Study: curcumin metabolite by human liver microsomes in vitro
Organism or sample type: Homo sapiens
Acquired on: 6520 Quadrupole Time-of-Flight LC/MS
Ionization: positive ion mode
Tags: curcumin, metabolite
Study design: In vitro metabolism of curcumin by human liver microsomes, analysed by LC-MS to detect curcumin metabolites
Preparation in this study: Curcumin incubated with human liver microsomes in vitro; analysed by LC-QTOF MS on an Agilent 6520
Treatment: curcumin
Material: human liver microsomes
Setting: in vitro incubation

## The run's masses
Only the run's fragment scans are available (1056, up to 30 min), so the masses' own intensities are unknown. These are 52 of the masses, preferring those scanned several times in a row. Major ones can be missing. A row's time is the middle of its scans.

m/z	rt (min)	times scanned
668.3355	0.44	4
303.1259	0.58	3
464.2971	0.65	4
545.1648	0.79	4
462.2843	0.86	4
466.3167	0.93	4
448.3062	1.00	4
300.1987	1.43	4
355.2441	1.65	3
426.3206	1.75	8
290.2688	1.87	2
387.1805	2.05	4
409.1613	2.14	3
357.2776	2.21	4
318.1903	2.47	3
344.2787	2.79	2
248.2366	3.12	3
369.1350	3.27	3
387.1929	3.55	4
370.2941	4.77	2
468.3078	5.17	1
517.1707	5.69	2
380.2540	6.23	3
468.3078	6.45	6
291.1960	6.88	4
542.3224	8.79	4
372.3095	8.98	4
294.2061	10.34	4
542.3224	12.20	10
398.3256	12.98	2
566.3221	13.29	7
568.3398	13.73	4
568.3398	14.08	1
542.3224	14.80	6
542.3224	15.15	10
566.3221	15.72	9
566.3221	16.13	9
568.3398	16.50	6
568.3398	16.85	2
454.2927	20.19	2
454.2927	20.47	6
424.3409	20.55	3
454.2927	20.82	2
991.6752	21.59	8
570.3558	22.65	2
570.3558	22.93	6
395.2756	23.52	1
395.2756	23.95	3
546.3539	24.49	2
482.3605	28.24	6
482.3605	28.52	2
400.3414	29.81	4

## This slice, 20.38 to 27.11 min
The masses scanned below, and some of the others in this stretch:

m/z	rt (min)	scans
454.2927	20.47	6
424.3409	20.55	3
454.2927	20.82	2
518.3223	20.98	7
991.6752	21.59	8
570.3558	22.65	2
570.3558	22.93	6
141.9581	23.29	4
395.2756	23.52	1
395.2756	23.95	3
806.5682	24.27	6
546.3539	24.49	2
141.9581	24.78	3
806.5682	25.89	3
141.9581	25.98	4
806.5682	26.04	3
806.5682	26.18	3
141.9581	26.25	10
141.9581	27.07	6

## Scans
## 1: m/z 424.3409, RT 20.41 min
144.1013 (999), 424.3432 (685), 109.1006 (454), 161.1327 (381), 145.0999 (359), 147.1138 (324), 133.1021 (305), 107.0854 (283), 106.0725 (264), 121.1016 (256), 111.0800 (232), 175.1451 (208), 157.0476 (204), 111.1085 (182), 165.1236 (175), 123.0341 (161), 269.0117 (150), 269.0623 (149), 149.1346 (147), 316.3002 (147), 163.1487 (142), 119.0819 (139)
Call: Tentative composition C25H46NO4+.

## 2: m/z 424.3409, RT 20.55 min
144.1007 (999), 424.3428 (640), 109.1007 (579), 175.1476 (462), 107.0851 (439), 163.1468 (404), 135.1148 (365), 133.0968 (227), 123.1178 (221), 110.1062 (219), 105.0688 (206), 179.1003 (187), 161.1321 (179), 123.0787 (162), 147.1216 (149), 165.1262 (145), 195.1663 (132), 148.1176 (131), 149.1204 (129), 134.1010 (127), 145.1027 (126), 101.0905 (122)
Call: Tentative composition C25H46NO4+.
Peak assignments: 424.3428 C25H46NO4+ (precursor) | 175.1476 C13H19+ | 165.1262 C11H17O+ | 163.1468 C12H19+ | 161.1321 C12H17+ | 149.1204 C10H15N+• | 144.1007 C7H14NO2+ | 109.1007 C8H13+ | 107.0851 C8H11+ | 105.0688 C8H9+

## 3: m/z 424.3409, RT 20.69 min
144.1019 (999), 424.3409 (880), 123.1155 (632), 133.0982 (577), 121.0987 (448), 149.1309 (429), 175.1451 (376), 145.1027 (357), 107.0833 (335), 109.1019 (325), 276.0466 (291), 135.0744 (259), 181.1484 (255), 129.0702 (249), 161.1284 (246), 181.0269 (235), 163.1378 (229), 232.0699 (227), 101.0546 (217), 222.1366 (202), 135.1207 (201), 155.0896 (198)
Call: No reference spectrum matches. No confident formula. Low-mass fragments fit 144.1019 C7H14NO2+, 129.0702 C10H9+, 109.1019 C8H13+.

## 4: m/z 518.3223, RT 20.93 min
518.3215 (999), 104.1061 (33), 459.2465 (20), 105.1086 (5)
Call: Probably LPC 16:0, C24H50NO7P, as [M+Na]+.
Peak assignments: 518.3215 C24H50NNaO7P+ (precursor) | 459.2465 C21H41NaO7P+ (loss of C3H9N) | 104.1061 C5H14NO+

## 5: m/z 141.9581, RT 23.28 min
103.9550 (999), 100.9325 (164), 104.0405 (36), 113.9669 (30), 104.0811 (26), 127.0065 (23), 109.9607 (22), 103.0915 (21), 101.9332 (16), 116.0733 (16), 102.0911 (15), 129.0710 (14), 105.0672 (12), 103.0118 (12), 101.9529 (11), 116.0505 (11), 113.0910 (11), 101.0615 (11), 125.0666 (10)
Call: Reads as inorganic or metal-containing ion. A better scan would help confirm this.

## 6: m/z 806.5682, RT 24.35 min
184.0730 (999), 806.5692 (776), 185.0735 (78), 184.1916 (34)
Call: Likely formula C46H80NO8P ([M+H]+, ion C46H81NO8P+). Likely class: Glycerophospholipids.

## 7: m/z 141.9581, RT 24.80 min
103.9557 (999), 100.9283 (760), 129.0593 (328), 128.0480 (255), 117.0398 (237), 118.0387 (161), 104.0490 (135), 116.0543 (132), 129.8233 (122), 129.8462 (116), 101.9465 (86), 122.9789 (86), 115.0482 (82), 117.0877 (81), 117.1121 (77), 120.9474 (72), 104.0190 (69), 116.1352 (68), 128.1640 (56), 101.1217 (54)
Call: Reads as inorganic or metal-containing ion. A better scan would help confirm this.

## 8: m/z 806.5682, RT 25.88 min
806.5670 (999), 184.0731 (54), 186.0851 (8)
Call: Composition C46H81NO8P+; not identified further. Likely class: Glycerophospholipids. A better scan would help confirm this.

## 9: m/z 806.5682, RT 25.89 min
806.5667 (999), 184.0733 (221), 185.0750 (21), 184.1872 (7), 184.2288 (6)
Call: Composition C46H81NO8P+; not identified further. Likely class: Glycerophospholipids.

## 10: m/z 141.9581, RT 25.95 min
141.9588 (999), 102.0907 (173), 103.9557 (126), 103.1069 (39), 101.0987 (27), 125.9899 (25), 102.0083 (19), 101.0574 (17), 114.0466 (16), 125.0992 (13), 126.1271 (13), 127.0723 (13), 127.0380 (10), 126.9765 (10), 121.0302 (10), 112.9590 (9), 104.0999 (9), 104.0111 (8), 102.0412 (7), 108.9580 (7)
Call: Reads as inorganic or metal-containing ion. A better scan would help confirm this.

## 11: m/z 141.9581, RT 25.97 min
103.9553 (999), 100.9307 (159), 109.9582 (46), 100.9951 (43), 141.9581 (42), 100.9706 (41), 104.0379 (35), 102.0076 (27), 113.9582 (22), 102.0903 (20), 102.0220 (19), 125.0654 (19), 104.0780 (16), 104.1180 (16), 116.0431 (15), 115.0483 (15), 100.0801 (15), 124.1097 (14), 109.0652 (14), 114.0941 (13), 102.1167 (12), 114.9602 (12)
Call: Reads as inorganic or metal-containing ion. A better scan would help confirm this.

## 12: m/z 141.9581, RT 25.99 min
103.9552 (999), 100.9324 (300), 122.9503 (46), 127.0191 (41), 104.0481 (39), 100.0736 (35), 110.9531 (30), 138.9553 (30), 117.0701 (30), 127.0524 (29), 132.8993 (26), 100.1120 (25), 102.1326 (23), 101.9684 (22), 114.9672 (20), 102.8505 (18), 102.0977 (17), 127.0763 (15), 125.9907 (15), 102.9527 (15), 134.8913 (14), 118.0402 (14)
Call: Reads as inorganic or metal-containing ion.

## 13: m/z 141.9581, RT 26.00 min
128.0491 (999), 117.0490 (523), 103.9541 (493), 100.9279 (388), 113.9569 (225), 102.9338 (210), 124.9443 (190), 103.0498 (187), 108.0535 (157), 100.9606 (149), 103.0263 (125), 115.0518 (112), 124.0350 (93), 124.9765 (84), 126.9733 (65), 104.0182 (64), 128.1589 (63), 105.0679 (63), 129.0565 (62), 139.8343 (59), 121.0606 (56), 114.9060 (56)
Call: Reads as inorganic or metal-containing ion. A better scan would help confirm this.

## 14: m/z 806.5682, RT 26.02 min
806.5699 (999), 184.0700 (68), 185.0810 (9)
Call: Tentative composition C46H81NO8P+. A better scan would help confirm this.

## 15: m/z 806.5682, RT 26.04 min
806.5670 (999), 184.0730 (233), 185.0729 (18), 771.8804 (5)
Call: Likely formula C46H80NO8P ([M+H]+, ion C46H81NO8P+). Likely class: Glycerophospholipids.

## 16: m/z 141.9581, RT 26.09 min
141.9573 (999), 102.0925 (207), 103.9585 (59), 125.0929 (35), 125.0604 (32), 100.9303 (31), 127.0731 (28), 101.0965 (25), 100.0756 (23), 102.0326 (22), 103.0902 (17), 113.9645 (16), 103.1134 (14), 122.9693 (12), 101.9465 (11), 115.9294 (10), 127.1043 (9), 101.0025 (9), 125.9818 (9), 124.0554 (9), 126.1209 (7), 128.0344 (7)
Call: Reads as inorganic or metal-containing ion. A better scan would help confirm this.

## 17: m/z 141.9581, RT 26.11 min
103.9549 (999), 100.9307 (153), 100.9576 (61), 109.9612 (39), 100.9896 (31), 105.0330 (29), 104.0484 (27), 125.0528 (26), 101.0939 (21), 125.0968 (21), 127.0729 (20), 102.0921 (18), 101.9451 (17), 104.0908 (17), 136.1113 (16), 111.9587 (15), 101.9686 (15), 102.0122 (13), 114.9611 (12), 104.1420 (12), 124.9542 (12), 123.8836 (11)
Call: Reads as inorganic or metal-containing ion. A better scan would help confirm this.

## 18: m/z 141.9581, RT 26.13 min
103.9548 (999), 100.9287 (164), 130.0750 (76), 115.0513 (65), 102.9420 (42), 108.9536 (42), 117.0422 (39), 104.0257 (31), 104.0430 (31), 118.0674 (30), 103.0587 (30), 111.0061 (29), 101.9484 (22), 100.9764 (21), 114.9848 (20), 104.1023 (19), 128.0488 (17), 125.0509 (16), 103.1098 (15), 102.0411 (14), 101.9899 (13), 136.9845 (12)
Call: Reads as inorganic or metal-containing ion.

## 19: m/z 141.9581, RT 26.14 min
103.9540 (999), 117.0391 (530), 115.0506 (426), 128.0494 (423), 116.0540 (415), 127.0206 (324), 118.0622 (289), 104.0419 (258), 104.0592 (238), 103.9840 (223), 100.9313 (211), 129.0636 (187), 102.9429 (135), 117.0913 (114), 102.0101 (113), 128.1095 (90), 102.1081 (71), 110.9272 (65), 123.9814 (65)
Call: Reads as inorganic or metal-containing ion. A better scan would help confirm this.

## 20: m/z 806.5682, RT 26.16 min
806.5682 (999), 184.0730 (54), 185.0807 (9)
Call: Probably PC 38:6, C46H80NO8P, as [M+H]+.
Peak assignments: 806.5682 C46H81NO8P+ (precursor) | 185.0807 C9H13O4+

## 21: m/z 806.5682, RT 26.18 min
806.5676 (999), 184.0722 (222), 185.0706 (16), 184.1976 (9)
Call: Likely formula C46H80NO8P ([M+H]+, ion C46H81NO8P+). Likely class: Glycerophospholipids.

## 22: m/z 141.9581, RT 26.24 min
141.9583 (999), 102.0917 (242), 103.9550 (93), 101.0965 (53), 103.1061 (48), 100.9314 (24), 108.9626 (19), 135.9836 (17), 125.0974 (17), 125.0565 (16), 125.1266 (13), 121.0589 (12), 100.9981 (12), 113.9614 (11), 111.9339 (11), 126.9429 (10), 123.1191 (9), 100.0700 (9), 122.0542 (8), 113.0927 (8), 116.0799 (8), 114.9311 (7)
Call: Reads as inorganic or metal-containing ion. A better scan would help confirm this.

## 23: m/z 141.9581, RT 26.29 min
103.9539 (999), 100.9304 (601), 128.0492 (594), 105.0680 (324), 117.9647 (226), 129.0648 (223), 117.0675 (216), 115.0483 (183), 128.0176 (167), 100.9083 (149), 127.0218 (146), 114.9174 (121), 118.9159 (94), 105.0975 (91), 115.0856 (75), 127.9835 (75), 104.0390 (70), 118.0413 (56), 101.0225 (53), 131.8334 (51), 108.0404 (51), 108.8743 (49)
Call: Reads as inorganic or metal-containing ion. A better scan would help confirm this.

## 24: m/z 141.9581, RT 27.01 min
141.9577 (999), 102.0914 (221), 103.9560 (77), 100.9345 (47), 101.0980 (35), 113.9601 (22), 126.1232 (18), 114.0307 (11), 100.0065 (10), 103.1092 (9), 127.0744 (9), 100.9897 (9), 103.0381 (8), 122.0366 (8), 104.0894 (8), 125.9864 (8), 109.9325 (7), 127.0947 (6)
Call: Reads as inorganic or metal-containing ion. A better scan would help confirm this.

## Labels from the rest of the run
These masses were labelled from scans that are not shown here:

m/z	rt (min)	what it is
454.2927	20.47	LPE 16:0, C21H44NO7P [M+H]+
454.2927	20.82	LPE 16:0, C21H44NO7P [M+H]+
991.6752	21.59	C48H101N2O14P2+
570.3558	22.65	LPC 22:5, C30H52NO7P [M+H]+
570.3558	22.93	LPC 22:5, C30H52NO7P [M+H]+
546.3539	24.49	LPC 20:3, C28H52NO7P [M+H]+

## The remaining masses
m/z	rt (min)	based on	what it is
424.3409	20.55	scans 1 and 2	tentatively C25H46NO4+
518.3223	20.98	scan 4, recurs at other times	likely LPC 16:0, C24H50NO7P [M+Na]+ (perhaps background, or a peak's tail)
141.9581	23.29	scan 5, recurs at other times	probably an inorganic or metal-containing ion (perhaps background, or a peak's tail)
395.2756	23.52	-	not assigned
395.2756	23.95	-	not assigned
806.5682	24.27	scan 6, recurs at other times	probably C46H80NO8P [M+H]+ (perhaps background, or a peak's tail)
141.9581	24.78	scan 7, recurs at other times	probably an inorganic or metal-containing ion (perhaps background, or a peak's tail)
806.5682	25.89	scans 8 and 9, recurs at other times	probably C46H81NO8P+ (perhaps background, or a peak's tail)
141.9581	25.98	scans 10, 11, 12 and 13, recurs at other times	probably an inorganic or metal-containing ion (perhaps background, or a peak's tail)
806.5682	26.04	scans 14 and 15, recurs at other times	probably C46H80NO8P [M+H]+ (perhaps background, or a peak's tail)
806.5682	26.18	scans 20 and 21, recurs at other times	likely PC 38:6, C46H80NO8P [M+H]+ (perhaps background, or a peak's tail)
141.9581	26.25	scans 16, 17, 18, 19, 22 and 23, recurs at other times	probably an inorganic or metal-containing ion (perhaps background, or a peak's tail)
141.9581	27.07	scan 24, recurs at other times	probably an inorganic or metal-containing ion (perhaps background, or a peak's tail)